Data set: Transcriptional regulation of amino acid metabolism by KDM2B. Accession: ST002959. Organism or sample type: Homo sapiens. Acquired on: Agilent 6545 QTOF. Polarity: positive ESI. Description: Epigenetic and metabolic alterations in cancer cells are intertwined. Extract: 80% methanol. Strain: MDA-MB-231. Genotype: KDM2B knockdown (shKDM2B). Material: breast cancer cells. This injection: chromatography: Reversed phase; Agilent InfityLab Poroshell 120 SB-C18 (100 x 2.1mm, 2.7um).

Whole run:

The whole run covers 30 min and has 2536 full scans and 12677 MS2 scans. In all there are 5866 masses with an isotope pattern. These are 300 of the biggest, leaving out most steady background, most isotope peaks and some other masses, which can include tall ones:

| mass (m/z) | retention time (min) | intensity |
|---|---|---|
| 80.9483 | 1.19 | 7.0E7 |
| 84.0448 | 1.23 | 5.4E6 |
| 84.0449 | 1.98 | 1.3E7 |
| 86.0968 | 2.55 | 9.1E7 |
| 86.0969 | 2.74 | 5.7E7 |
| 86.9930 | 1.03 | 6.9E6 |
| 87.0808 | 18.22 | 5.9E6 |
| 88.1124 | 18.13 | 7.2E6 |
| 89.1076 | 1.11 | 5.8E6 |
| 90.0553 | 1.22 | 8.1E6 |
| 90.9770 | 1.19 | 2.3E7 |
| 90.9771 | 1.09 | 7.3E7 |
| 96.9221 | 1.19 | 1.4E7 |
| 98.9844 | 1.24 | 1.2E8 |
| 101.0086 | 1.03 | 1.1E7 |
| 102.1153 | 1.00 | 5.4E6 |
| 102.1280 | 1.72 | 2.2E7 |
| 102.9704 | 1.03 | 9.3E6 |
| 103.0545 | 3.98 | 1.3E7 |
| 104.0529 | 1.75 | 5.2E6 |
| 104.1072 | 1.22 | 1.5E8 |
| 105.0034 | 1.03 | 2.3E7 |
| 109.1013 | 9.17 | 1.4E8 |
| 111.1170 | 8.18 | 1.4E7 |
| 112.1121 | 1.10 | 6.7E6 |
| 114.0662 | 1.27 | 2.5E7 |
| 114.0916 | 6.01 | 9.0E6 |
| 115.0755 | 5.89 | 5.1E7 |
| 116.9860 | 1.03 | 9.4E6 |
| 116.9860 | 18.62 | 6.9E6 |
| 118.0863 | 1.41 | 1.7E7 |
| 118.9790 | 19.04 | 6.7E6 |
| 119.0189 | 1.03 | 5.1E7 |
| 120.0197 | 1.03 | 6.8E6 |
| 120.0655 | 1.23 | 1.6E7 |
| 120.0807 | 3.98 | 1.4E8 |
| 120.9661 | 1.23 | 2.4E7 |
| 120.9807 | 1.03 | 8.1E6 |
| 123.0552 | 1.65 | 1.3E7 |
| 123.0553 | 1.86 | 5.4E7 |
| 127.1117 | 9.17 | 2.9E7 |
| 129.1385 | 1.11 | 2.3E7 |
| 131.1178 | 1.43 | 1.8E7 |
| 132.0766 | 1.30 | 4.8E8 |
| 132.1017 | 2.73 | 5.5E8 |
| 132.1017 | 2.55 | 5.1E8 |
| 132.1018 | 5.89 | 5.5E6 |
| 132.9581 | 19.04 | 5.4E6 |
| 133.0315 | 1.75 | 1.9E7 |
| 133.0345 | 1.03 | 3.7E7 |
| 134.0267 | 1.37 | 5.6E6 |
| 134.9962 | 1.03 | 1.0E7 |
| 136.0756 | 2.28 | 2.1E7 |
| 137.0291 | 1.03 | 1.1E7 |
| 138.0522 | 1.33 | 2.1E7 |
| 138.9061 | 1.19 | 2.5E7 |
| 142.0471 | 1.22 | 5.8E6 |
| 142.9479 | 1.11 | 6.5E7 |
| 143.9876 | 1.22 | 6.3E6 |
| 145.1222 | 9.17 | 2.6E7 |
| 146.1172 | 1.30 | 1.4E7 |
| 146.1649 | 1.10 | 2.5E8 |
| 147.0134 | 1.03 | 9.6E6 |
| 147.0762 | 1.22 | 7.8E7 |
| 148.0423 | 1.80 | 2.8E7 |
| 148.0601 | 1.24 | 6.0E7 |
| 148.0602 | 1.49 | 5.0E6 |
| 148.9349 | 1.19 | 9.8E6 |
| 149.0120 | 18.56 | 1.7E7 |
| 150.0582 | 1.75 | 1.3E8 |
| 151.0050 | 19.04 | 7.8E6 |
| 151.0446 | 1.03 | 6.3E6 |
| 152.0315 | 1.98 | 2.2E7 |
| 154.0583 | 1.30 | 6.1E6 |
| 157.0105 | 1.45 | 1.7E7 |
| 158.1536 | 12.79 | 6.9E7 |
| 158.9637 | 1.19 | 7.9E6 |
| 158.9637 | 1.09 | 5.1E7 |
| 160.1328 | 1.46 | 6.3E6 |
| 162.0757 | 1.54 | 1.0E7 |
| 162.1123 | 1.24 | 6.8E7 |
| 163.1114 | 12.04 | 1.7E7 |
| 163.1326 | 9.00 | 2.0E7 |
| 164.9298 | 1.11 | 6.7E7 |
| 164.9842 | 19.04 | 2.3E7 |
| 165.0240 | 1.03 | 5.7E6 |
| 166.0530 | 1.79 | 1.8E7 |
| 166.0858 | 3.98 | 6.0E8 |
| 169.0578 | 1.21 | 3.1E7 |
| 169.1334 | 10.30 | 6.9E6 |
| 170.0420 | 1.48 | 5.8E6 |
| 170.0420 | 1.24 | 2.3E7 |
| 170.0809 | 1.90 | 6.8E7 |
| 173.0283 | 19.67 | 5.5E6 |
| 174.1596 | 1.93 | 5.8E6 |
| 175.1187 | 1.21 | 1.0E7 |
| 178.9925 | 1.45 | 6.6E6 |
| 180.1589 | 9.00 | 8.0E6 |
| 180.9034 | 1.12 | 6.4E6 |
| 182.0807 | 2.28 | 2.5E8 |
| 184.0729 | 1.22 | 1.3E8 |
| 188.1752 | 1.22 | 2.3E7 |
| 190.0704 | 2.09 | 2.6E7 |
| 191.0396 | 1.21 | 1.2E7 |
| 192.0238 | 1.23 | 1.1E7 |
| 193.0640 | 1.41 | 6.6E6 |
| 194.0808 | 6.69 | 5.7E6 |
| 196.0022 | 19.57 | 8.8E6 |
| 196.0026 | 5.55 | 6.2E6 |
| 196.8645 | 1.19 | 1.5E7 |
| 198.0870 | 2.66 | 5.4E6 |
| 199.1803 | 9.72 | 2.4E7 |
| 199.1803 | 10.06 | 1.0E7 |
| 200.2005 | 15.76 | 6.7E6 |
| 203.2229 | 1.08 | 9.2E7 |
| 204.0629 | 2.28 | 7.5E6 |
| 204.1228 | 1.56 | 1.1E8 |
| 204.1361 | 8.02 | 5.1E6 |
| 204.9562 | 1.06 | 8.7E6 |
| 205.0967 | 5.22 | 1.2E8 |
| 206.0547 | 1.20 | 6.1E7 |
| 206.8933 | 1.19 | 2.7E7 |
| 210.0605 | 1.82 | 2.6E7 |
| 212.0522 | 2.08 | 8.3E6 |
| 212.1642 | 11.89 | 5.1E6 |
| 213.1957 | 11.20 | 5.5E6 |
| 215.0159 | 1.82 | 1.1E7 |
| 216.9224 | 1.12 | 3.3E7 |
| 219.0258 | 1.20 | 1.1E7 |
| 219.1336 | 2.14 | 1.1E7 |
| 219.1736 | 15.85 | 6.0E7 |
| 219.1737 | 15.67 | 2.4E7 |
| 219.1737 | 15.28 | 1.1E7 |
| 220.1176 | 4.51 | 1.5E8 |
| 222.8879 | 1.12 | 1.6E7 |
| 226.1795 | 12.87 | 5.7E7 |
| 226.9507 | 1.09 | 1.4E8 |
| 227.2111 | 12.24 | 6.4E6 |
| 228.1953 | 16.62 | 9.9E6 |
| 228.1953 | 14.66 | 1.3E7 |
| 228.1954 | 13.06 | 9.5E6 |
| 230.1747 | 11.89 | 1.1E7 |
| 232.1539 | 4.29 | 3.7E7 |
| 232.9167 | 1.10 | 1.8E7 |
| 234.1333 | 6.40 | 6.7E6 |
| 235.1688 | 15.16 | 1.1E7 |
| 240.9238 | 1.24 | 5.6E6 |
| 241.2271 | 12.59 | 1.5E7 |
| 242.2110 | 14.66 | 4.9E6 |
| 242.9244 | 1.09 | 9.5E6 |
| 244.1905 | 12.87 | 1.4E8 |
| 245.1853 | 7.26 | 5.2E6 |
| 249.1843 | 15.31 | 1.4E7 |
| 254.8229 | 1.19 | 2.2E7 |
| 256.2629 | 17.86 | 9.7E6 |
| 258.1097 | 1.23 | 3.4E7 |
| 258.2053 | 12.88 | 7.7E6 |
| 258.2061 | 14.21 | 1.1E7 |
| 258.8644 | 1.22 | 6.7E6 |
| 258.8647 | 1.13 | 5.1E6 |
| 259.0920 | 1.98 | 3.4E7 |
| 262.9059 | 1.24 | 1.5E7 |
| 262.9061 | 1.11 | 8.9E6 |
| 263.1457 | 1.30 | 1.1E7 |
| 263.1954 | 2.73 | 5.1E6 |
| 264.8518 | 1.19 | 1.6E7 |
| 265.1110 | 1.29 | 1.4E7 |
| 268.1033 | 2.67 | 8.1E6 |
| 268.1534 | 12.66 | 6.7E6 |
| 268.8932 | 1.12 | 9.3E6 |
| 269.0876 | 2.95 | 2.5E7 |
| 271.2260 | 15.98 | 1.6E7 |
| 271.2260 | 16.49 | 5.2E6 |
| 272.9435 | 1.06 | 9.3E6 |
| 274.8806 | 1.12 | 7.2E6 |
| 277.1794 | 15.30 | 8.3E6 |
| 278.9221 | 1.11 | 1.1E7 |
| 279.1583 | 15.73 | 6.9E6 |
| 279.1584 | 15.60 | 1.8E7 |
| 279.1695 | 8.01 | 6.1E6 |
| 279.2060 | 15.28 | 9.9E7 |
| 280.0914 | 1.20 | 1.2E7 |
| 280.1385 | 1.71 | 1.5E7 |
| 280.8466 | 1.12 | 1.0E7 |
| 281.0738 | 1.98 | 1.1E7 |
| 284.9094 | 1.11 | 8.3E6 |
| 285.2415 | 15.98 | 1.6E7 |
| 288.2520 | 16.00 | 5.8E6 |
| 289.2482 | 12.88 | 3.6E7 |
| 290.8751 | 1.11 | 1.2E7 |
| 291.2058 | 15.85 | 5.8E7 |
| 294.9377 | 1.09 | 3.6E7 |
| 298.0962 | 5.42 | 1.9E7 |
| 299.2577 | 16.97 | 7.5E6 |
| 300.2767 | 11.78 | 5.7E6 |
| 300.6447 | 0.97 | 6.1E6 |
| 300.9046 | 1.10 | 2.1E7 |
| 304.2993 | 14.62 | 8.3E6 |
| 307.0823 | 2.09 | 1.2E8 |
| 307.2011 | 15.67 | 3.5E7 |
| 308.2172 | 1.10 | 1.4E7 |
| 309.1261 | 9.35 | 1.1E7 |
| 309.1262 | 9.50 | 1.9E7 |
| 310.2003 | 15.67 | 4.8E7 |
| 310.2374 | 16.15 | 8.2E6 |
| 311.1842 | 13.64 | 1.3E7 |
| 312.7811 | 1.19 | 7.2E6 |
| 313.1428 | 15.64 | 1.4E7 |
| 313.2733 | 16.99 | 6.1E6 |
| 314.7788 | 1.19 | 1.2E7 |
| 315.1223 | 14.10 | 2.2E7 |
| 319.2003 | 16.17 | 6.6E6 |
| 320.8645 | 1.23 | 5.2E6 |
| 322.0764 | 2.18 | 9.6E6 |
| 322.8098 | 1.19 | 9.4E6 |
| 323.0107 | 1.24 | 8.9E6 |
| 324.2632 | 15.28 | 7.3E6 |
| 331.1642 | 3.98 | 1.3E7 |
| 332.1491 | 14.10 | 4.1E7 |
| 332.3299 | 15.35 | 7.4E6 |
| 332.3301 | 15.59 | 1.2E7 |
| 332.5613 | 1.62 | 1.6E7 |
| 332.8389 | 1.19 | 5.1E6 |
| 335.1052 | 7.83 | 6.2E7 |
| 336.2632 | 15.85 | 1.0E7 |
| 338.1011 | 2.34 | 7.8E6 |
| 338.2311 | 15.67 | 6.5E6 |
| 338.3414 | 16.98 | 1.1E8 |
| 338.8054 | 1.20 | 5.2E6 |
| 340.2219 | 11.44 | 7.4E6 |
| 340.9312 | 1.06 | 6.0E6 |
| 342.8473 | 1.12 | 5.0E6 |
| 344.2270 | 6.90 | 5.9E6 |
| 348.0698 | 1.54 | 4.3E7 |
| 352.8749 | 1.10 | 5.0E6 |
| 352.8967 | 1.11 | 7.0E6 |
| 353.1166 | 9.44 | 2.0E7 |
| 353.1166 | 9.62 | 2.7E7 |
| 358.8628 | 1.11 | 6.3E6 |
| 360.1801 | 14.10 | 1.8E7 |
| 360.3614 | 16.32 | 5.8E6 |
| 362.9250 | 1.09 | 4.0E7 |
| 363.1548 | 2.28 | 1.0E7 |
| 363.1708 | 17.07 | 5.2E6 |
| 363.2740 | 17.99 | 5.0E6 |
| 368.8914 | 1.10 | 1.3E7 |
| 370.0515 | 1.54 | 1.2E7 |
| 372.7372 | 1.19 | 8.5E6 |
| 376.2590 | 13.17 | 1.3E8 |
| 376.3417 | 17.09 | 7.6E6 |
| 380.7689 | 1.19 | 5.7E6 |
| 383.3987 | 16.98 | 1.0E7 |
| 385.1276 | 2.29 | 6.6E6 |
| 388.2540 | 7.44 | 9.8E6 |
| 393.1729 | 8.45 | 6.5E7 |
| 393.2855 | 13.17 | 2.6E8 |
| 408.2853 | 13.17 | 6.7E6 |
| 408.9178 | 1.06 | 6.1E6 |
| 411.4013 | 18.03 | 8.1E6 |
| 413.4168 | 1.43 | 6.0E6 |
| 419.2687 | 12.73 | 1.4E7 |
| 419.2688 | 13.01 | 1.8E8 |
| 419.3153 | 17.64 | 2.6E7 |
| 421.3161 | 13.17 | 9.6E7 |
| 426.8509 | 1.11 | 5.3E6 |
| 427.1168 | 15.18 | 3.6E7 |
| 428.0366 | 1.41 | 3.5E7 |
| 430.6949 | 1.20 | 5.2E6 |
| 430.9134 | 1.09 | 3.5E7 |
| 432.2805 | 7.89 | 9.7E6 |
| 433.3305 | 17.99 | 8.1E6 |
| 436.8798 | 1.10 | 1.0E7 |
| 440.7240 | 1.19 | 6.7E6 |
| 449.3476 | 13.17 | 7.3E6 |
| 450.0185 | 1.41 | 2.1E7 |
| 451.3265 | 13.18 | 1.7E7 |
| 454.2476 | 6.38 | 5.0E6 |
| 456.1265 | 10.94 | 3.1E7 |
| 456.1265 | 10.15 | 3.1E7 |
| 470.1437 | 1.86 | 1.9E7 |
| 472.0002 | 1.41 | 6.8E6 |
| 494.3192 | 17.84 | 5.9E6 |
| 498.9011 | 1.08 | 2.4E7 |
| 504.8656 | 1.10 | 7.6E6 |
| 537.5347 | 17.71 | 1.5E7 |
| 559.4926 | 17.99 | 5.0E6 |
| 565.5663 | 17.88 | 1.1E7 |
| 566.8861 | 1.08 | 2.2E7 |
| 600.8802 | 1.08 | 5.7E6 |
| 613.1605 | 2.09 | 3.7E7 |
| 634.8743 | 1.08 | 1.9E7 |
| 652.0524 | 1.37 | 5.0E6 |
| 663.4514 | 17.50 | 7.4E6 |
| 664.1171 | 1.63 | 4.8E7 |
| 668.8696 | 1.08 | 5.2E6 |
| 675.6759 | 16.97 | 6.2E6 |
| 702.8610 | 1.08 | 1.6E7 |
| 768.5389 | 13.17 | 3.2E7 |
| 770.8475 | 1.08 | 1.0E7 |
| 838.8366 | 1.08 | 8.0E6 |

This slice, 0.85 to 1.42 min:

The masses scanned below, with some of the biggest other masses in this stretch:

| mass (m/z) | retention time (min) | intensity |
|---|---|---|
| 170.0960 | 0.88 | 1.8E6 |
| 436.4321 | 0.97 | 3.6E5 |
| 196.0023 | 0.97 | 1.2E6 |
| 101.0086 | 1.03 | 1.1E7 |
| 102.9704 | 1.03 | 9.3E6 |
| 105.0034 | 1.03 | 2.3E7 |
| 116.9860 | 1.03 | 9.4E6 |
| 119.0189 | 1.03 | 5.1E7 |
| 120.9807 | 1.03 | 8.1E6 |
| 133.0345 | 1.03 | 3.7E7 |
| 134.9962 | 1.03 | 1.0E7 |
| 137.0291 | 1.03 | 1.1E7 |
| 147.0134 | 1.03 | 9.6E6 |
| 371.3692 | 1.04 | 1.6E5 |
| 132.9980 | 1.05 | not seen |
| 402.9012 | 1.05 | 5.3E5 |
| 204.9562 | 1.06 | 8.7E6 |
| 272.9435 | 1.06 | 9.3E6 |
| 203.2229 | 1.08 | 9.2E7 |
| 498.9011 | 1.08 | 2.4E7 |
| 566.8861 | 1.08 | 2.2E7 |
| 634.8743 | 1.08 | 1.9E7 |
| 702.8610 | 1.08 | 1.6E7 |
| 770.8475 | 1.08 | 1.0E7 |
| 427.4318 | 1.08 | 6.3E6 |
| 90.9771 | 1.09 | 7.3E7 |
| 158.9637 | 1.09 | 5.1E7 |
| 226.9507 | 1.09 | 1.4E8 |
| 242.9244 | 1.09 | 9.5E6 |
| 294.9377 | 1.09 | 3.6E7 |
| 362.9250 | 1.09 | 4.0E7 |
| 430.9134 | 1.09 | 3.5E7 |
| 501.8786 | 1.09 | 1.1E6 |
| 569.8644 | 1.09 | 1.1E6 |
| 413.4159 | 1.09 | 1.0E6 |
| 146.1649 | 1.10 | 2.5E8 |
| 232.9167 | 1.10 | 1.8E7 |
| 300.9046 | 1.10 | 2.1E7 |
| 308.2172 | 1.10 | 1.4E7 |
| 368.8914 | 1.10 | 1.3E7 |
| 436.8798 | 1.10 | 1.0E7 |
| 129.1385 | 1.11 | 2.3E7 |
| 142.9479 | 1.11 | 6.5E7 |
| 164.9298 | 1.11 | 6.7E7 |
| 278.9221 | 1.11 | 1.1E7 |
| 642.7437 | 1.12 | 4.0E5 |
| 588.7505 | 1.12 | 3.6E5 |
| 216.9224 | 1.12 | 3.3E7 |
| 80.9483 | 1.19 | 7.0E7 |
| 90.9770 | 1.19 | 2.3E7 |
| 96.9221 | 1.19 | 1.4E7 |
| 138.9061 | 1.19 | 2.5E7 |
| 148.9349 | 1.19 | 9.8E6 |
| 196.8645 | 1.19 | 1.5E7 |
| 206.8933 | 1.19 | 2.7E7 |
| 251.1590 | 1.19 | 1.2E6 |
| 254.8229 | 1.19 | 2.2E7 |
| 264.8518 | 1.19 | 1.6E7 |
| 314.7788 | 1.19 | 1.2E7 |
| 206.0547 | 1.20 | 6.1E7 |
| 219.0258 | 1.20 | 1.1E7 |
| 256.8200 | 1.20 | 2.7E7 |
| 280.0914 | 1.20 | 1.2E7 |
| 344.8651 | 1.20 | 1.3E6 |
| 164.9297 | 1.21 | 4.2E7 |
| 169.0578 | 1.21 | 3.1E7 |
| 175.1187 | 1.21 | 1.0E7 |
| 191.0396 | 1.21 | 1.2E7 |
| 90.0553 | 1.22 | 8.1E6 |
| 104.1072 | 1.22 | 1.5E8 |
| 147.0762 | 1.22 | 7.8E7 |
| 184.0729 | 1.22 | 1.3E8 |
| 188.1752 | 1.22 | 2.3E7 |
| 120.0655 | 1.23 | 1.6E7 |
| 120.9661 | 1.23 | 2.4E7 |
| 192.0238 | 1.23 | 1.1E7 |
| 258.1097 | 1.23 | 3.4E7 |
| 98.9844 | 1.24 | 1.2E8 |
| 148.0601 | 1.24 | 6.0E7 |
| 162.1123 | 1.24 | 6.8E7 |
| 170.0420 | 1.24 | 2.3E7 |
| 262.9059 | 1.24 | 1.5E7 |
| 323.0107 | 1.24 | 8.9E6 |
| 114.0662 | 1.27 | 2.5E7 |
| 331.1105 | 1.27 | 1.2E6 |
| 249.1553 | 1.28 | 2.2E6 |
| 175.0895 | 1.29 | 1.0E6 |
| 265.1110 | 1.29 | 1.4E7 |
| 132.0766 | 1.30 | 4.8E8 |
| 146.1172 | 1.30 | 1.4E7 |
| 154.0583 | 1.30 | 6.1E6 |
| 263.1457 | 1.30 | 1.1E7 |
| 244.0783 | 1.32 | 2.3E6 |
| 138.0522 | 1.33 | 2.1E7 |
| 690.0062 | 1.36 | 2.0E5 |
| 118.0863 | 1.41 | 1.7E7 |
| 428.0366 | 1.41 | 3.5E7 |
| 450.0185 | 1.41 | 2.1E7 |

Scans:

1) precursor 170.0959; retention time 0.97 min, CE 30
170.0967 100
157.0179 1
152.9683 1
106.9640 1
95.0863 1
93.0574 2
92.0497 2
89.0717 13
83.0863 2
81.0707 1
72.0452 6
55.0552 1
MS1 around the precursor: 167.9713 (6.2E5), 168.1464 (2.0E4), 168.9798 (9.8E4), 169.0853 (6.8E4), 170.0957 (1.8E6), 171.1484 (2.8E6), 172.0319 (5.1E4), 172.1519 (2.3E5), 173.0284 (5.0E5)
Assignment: Ion formula C12H12N+; adduct and structure open.

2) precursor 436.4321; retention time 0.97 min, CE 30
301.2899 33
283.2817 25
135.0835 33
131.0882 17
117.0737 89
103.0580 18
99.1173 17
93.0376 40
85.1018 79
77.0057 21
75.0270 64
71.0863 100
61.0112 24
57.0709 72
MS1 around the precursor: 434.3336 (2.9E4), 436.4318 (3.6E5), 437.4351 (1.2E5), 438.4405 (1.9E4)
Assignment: Low-mass fragments fit 99.1173 C7H15+, 85.1018 C6H13+, 71.0863 C5H11+. Formula: undetermined. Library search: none.

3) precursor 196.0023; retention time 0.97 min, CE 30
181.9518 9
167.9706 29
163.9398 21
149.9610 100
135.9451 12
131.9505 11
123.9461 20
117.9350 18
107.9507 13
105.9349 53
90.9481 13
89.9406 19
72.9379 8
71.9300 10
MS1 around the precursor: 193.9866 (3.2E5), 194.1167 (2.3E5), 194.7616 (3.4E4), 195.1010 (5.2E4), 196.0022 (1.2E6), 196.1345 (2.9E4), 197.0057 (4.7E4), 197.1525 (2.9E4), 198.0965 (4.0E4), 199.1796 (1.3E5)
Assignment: Likely inorganic or metal-containing ion.

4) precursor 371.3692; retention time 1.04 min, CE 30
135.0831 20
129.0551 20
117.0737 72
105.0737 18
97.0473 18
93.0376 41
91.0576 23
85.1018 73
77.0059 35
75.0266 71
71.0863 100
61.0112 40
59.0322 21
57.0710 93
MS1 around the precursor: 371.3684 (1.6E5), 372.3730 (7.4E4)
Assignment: Low-mass fragments fit 129.0551 C6H9O3+, 85.1018 C6H13+, 71.0863 C5H11+. Formula: undetermined. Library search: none.

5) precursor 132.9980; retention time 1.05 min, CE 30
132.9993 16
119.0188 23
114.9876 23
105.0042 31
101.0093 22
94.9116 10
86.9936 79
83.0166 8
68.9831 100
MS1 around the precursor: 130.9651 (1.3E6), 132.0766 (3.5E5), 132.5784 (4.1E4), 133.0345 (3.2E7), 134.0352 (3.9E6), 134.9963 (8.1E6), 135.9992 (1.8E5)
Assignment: Likely magnesium adduct ion: MgC2H5O5+.

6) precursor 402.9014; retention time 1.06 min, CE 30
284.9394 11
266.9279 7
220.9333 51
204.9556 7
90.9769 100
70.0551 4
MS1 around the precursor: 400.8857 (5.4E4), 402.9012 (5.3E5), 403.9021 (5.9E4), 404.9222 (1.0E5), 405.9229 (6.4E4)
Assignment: Likely inorganic or metal-containing ion.

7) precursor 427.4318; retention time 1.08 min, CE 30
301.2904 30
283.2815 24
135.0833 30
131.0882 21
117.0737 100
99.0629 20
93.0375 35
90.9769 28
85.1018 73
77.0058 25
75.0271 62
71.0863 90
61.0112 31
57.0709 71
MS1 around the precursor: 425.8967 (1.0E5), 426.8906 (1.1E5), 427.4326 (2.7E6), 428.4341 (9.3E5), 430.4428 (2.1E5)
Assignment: Low-mass fragments fit 85.1018 C6H13+, 71.0863 C5H11+. Formula: undetermined. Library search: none.

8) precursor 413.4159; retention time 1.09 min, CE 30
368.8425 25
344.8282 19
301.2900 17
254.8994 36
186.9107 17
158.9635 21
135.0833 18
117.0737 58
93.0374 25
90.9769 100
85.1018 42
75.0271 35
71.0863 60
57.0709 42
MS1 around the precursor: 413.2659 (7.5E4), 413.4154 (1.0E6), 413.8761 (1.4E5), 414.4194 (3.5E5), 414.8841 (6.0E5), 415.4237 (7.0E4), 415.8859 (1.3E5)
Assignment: Low-mass fragments fit 85.1018 C6H13+, 71.0863 C5H11+. Formula: undetermined. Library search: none.

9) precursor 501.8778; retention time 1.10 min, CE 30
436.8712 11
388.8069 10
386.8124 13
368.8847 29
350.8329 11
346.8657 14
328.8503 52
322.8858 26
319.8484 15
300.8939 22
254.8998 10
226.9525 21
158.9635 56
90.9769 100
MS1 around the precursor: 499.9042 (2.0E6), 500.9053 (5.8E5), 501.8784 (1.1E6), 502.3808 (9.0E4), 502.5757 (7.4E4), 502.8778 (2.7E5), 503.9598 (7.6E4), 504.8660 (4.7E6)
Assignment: Likely inorganic or metal-containing ion.

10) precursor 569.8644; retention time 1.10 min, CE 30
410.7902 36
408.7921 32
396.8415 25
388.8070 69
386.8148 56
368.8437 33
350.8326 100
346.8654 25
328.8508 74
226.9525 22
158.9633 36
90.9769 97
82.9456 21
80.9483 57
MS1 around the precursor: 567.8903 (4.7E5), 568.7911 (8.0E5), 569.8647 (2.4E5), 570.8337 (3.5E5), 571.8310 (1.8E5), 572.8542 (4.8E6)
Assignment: Likely inorganic or metal-containing ion.

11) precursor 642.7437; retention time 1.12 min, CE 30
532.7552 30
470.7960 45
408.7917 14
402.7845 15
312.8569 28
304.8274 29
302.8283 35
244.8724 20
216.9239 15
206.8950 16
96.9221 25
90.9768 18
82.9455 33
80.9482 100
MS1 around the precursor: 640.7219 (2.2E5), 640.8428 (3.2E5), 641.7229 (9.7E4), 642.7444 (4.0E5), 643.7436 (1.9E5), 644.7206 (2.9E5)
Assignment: Likely inorganic or metal-containing ion.

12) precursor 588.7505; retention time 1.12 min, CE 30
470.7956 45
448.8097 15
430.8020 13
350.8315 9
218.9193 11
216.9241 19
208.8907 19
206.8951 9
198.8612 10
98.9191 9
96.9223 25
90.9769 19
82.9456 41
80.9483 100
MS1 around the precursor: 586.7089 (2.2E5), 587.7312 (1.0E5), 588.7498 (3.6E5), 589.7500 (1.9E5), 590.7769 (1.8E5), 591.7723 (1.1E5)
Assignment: Likely inorganic or metal-containing ion.

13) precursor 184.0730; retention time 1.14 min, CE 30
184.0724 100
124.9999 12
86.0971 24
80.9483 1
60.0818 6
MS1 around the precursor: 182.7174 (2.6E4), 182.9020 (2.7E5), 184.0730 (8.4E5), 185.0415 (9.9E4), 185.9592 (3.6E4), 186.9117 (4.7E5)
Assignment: Neutral losses: C3H9N to 124.9999, H3PO4 to 86.0971. Formula candidates: C5H15NO4P+ 0.51. Assuming C5H15NO4P+: assigned product ions: 124.9999 C2H6O4P+, 86.0971 C5H12N+, 60.0818 C3H10N+. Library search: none.

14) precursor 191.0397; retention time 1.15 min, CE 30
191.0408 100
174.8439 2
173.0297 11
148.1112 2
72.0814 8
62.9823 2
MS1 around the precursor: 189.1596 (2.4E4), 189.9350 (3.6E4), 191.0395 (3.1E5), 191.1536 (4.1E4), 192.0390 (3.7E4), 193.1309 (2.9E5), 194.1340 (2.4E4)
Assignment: Neutral losses: H2O to 173.0297. Formula: undetermined. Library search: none.

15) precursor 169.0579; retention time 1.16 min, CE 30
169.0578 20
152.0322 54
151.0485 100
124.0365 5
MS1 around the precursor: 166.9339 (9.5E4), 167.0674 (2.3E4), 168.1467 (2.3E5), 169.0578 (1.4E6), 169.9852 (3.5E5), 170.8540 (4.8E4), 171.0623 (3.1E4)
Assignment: C5H10N2O3, seen as [M+Na]+; assigned to Glutamine, NC(=O)CCC(N)C(=O)O.
Fragment ions: 169.0578 precursor | 152.0322 C5H7NNaO3+ | 151.0485 C5H8N2NaO2+ | 124.0365 C4H7NNaO2+
Candidates for C5H10N2O3 [M+Na]+, with the chance of each: Glutamine, NC(=O)CCC(N)C(=O)O, p=94% | none of these, p=6%

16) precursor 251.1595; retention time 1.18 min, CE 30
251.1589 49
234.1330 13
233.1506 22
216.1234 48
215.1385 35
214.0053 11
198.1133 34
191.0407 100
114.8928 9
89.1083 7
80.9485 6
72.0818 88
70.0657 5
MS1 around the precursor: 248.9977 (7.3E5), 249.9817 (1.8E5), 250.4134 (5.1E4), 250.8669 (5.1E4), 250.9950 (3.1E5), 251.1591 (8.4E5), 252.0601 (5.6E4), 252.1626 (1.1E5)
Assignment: Likely formula C10H22N2O5 ([M+H]+, ion C10H23N2O5+). Likely class: Organooxygen compounds.
Fragment ions: 251.1589 precursor | 233.1506 C10H21N2O4+ | 216.1234 C10H18NO4+ | 198.1133 C10H16NO3+ | 89.1083 C4H13N2+ | 72.0818 C4H10N+ | 70.0657 C4H8N+

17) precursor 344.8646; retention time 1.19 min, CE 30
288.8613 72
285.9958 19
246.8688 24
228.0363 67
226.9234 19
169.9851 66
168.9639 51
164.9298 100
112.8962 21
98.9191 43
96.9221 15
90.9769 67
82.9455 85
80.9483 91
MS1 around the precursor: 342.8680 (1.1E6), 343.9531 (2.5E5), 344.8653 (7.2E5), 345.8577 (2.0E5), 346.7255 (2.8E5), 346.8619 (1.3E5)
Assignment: Likely inorganic or metal-containing ion.

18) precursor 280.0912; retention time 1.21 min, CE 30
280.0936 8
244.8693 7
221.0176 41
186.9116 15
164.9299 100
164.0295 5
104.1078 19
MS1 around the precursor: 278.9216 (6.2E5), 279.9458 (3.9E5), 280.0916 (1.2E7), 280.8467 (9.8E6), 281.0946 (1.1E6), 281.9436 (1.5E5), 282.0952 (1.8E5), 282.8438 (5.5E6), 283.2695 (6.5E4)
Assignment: Ion formula C8H20NNaO6P+; adduct and structure open. Some main peaks are unassigned, so the spectrum may be mixed.

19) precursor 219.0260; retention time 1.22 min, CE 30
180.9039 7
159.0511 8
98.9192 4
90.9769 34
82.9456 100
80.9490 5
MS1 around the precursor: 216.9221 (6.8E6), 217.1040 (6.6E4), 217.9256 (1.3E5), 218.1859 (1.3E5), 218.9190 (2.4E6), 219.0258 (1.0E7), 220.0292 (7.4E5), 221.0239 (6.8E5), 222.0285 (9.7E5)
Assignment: Likely inorganic or metal-containing ion. A better scan would help confirm this.

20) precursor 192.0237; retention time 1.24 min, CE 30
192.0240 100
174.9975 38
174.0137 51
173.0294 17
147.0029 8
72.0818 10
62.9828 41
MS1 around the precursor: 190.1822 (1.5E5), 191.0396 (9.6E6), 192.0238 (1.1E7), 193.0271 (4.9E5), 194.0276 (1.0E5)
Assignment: Neutral losses: NH3 to 174.9975, H2O to 174.0137, CH3NO to 147.0029, C5H7NO3 to 62.9828. Formula: undetermined. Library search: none.

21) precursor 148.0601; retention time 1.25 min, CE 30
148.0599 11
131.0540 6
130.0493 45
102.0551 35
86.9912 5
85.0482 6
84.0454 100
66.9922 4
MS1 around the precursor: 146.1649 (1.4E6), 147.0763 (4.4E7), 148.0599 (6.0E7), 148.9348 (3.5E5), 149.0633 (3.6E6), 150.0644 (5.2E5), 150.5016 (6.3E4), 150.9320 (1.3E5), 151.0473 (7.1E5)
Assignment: [M+H]+ of C5H9NO4, probably glutamic acid, NC(CCC(=O)O)C(=O)O. Likely class: Carboxylic acids and derivatives.
Fragment ions: 148.0599 precursor | 102.0551 C4H8NO2+ | 84.0454 C4H6NO+
Candidates for C5H9NO4 [M+H]+, with the chance of each: glutamic acid, NC(CCC(=O)O)C(=O)O, p=80% | none of these, p=20%

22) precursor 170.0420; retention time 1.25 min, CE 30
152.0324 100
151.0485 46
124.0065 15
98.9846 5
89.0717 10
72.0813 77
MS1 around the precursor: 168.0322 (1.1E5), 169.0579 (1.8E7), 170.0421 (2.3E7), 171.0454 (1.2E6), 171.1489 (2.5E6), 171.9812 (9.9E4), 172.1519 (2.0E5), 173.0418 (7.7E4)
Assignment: Comes out with scan 21, and the two masses fit one molecule, C5H9NO4, as [M+H]+ there and [M+Na]+ here. [M+Na]+ of C5H9NO4, probably glutamic acid, NC(CCC(=O)O)C(=O)O.

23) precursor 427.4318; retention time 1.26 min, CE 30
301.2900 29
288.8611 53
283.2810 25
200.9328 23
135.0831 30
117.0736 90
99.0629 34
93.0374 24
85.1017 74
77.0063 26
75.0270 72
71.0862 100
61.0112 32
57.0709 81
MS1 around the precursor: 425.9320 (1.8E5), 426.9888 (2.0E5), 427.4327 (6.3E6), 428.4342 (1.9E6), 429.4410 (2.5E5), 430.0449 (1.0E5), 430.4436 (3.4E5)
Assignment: Low-mass fragments fit 85.1017 C6H13+, 71.0862 C5H11+. Formula: undetermined. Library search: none.

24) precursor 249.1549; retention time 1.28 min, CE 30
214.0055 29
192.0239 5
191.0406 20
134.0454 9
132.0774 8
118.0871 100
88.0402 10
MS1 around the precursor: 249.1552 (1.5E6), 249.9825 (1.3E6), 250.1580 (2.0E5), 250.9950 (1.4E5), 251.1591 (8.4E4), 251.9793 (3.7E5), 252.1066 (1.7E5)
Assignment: Low-mass fragments fit 118.0871 C5H12NO2+, 88.0402 C3H6NO2+. Formula candidates: C9H21N4O4+ 0.29. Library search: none.

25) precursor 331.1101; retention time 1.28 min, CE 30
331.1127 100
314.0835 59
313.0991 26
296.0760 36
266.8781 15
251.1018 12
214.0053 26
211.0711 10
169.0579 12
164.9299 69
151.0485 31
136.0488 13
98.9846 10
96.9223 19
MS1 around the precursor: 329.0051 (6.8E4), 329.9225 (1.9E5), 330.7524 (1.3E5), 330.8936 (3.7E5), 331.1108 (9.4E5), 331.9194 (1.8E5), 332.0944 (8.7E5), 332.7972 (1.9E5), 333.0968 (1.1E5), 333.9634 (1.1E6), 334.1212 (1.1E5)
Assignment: Ion formula C11H20N2NaO8+; adduct and structure open. Another ion of the same compound would help confirm this.

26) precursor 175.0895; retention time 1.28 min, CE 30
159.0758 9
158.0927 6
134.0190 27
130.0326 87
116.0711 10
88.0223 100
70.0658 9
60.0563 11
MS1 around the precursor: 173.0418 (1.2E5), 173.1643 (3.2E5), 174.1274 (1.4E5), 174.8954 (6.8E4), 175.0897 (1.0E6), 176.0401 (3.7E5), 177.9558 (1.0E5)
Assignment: Best ion formula, uncertain: C7H15N2OS+.
Fragment ions: 130.0326 C5H8NOS+ | 88.0223 C3H6NS+ | 70.0658 C4H8N+

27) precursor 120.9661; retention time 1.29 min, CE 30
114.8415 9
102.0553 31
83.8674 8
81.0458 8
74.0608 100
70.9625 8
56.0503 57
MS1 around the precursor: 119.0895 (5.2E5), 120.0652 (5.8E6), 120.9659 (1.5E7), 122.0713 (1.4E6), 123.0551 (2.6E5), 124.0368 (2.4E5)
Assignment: Formula: undetermined. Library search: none.

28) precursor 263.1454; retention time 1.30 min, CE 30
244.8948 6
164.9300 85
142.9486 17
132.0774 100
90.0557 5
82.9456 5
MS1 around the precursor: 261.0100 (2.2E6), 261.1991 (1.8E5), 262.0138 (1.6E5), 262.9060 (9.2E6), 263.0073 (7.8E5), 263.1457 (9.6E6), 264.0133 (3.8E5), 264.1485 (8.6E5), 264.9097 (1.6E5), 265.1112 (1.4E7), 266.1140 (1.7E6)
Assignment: Ion formula C8H19N6O4+; adduct and structure open. Some main peaks are unassigned, so the spectrum may be mixed. The spectrum may be mixed.

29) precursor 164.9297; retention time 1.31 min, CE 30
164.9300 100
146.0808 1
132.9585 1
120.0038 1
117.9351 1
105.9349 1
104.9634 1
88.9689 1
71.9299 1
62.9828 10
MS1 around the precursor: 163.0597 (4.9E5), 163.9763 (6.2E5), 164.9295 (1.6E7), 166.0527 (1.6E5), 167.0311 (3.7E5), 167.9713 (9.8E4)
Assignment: Likely inorganic or metal-containing ion.

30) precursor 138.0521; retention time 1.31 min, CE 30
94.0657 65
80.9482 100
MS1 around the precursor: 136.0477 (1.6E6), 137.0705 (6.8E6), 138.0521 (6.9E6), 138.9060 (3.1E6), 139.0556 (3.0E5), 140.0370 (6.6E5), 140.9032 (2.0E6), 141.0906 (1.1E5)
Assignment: Ion formula C5H9NNaO2+; adduct and structure open. Another ion of the same compound would help confirm this.

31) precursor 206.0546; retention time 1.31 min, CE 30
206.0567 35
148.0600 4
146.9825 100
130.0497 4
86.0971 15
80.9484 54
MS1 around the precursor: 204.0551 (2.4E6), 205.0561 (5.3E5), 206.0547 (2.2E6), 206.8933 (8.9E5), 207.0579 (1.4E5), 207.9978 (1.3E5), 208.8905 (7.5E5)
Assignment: [M+Na]+ of C5H14NO4P, probably Phosphocholine, C[N+](C)(C)CCOP(=O)([O-])O. Likely class: Organic phosphoric acids and derivatives.
Fragment ions: 206.0567 precursor | 146.9825 C2H5NaO4P+ | 86.0971 C5H12N+
Candidates for C5H14NO4P [M+Na]+, with the chance of each: Phosphocholine, C[N+](C)(C)CCOP(=O)([O-])O, p=73% | none of these, p=27%

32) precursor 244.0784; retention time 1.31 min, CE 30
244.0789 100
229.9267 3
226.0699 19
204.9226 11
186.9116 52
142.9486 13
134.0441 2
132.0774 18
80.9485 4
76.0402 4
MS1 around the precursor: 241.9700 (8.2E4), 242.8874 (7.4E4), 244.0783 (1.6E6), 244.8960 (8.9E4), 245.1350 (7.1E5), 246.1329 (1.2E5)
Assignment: Likely formula C8H15NO6 ([M+Na]+, ion C8H15NNaO6+).

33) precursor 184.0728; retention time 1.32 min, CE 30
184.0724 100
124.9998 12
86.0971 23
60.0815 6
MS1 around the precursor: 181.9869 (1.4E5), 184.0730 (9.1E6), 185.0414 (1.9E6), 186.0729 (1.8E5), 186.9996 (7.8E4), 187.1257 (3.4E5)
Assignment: Comes out with scan 31, and together they fit one molecule, C5H14NO4P, as [M+Na]+ there and [M+H]+ here. Without that clue: Neutral losses: C3H9N to 124.9998, H3PO4 to 86.0971. Formula candidates: C5H15NO4P+ 0.74. Assuming C5H15NO4P+: fragment formulas: 124.9998 C2H6O4P+, 86.0971 C5H12N+, 60.0815 C3H10N+. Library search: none.

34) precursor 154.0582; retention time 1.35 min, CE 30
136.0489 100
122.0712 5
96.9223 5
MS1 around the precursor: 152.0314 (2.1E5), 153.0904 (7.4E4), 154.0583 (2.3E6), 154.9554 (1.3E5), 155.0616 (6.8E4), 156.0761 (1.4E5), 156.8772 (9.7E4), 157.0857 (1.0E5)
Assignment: [M+Na]+ of C4H9N3O2, probably Creatine, CN(CC(=O)O)C(=N)N. Likely class: Carboxylic acids and derivatives. Another ion of the same compound would help confirm this.
Fragment ions: 136.0489 C4H7N3NaO+

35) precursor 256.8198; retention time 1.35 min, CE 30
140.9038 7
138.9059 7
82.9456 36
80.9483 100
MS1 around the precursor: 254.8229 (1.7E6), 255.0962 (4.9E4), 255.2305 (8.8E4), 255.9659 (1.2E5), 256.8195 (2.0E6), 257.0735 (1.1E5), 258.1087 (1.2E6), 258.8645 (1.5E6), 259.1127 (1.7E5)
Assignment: Likely inorganic or metal-containing ion.

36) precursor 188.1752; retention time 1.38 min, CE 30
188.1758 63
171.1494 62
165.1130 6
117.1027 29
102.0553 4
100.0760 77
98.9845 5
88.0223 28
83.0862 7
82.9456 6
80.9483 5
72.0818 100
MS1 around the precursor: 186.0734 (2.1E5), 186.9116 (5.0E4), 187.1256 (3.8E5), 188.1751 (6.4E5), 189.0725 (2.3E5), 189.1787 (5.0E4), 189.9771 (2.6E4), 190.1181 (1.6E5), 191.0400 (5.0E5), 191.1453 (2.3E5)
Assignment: [M+H]+ of C9H21N3O; best candidate, uncertain: N1-Acetylspermidine, CC(=O)NCCCNCCCCN. Likely class: Carboximidic acids and derivatives.
Fragment ions: 188.1758 precursor | 171.1494 C9H19N2O+ | 117.1027 C5H13N2O+ | 100.0760 C5H10NO+ | 83.0862 C6H11+ | 72.0818 C4H10N+
Candidates for C9H21N3O [M+H]+, with the chance of each: N1-Acetylspermidine, CC(=O)NCCCNCCCCN, p=68% | none of these, p=32%

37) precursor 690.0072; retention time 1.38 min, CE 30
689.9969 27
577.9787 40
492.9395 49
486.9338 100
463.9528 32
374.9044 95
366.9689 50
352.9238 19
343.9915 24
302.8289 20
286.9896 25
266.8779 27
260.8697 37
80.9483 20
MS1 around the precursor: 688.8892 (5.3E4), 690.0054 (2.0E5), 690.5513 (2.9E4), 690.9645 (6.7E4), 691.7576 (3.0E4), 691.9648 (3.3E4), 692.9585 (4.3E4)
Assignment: Likely inorganic or metal-containing ion.

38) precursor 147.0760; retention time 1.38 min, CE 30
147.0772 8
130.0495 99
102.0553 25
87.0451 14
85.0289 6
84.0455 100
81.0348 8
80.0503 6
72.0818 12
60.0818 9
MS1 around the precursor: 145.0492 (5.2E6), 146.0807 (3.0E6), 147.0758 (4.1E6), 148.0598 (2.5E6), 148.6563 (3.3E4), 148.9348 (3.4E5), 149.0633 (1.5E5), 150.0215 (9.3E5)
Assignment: This mass peaks at the same time as that of scan 15, and together they fit one molecule, C5H10N2O3, as [M+Na]+ there and [M+H]+ here. [M+H]+ of C5H10N2O3, probably Glutamine, NC(=O)CCC(N)C(=O)O. Likely class: Carboxylic acids and derivatives.
Fragment ions: 147.0772 precursor | 130.0495 C5H8NO3+ | 102.0553 C4H8NO2+ | 87.0451 C4H7O2+ | 85.0289 C4H5O2+ | 84.0455 C4H6NO+ | 72.0818 C4H10N+ | 60.0818 C3H10N+
Candidates for C5H10N2O3 [M+H]+, with the chance of each: Glutamine, NC(=O)CCC(N)C(=O)O, p=90% | none of these, p=10%

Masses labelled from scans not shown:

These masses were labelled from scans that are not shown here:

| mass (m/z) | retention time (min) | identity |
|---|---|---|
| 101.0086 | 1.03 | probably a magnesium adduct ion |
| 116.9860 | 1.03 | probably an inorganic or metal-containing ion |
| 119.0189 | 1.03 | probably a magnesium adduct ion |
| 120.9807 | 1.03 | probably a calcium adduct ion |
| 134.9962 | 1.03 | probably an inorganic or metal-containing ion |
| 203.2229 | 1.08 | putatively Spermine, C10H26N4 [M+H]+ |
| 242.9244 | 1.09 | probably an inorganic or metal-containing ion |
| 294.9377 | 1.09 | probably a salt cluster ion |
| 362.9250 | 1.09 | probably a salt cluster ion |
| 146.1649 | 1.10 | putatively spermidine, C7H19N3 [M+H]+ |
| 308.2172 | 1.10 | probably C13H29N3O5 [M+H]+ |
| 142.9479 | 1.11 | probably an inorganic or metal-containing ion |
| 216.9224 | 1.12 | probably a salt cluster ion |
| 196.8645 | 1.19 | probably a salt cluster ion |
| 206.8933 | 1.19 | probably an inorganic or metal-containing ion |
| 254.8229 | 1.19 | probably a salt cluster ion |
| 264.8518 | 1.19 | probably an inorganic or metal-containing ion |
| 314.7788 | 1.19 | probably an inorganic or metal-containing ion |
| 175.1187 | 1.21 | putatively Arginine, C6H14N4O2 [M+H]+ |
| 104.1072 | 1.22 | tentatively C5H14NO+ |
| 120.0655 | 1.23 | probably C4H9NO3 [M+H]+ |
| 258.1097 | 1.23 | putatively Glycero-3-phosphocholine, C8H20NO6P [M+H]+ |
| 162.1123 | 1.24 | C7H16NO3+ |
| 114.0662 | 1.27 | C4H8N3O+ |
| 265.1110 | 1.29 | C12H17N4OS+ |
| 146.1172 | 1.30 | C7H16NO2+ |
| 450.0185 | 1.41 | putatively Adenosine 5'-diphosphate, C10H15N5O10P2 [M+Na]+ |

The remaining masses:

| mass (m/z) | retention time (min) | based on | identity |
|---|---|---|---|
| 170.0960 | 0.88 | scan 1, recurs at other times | probably C12H12N+ (perhaps background, or a peak's tail) |
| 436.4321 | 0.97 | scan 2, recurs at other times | no label (perhaps background, or a peak's tail) |
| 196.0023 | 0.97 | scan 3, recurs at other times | probably an inorganic or metal-containing ion (perhaps background, or a peak's tail) |
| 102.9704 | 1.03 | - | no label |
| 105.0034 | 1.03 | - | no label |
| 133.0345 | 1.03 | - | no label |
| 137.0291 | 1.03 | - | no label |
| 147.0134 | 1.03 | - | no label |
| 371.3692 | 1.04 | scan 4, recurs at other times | no label (perhaps background, or a peak's tail) |
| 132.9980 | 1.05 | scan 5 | probably a magnesium adduct ion (not in the survey scan, so doubtful) |
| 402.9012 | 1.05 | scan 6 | probably an inorganic or metal-containing ion |
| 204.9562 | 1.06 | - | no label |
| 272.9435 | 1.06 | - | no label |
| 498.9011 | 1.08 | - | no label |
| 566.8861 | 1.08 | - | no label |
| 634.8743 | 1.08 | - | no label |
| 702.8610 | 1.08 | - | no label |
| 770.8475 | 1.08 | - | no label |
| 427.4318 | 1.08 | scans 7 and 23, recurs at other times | no label (perhaps background, or a peak's tail) |
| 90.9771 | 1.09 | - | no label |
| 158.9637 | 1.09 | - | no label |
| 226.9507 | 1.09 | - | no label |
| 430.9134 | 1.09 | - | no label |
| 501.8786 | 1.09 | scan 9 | probably an inorganic or metal-containing ion |
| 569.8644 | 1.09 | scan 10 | probably an inorganic or metal-containing ion |
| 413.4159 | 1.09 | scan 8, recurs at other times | no label (perhaps background, or a peak's tail) |
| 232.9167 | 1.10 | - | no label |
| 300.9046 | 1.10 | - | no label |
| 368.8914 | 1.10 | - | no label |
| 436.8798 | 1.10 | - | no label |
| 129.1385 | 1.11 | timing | probably [M+H-NH3]+ of the molecule that gives 146.1649 (putatively spermidine) |
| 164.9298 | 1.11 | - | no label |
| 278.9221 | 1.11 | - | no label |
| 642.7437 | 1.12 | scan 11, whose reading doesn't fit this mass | no label |
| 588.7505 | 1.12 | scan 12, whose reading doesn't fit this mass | no label |
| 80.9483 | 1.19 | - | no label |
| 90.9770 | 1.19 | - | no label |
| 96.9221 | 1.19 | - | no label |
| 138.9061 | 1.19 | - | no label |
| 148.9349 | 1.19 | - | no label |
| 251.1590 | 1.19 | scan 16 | probably C10H22N2O5 [M+H]+ |
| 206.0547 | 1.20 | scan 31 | likely Phosphocholine, C5H14NO4P [M+Na]+ |
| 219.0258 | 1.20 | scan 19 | probably an inorganic or metal-containing ion |
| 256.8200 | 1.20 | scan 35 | probably an inorganic or metal-containing ion |
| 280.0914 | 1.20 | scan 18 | probably C8H20NNaO6P+ (the spectrum may be mixed) |
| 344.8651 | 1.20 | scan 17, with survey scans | probably an isotope peak of 342.8680 |
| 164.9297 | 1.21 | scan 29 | probably an inorganic or metal-containing ion |
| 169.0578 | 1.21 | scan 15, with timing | probably [M+Na]+ of the molecule that gives 147.0762 (likely Glutamine) |
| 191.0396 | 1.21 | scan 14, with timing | probably [M+2Na-H]+ of the molecule that gives 147.0762 (likely Glutamine) |
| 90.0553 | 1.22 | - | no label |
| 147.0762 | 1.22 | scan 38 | likely Glutamine, C5H10N2O3 [M+H]+ |
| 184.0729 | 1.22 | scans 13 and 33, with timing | probably [M+H]+ of the molecule that gives 206.0547 (likely Phosphocholine) |
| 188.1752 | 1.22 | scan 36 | tentatively N1-Acetylspermidine, C9H21N3O [M+H]+ |
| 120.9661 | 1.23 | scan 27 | no label |
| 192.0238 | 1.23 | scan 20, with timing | probably [M+2Na-H]+ of the molecule that gives 148.0601 (likely glutamic acid) |
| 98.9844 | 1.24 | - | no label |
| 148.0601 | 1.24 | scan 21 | likely glutamic acid, C5H9NO4 [M+H]+ |
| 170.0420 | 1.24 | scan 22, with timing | probably [M+Na]+ of the molecule that gives 148.0601 (likely glutamic acid) |
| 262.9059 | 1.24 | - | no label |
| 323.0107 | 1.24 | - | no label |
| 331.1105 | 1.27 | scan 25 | probably C11H20N2NaO8+ |
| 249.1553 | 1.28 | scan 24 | no label |
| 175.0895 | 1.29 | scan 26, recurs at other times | tentatively C7H15N2OS+ (perhaps background, or a peak's tail) |
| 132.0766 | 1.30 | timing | probably [M+H]+ of the molecule that gives 154.0583 (likely Creatine) |
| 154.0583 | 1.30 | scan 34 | likely Creatine, C4H9N3O2 [M+Na]+ |
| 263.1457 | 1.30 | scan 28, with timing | probably [2M+H]+ of the molecule that gives 154.0583 (likely Creatine) |
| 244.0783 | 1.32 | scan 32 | probably C8H15NO6 [M+Na]+ |
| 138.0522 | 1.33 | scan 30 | probably C5H9NNaO2+ |
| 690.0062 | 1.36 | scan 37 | probably an inorganic or metal-containing ion |
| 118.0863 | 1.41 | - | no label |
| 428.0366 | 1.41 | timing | probably [M+H]+ of the molecule that gives 450.0185 (putatively Adenosine 5'-diphosphate) |

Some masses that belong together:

- At 1.10 min, 2 masses probably come from one molecule, putatively spermidine (C7H19N3): 146.1649 [M+H]+ and 129.1385 [M+H-NH3]+.
- At 1.20 min, 2 masses probably come from one molecule, likely Phosphocholine (C5H14NO4P): 206.0547 [M+Na]+ and 184.0729 [M+H]+.
- At 1.22 min, 3 masses probably come from one molecule, likely Glutamine (C5H10N2O3): 147.0762 [M+H]+, 169.0578 [M+Na]+ and 191.0396 [M+2Na-H]+.
- At 1.24 min, 3 masses probably come from one molecule, likely glutamic acid (C5H9NO4): 148.0601 [M+H]+, 170.0420 [M+Na]+ and 192.0238 [M+2Na-H]+.
- At 1.30 min, 3 masses probably come from one molecule, likely Creatine (C4H9N3O2): 154.0583 [M+Na]+, 132.0766 [M+H]+ and 263.1457 [2M+H]+.
- At 1.41 min, 2 masses probably come from one molecule, putatively Adenosine 5'-diphosphate (C10H15N5O10P2): 450.0185 [M+Na]+ and 428.0366 [M+H]+.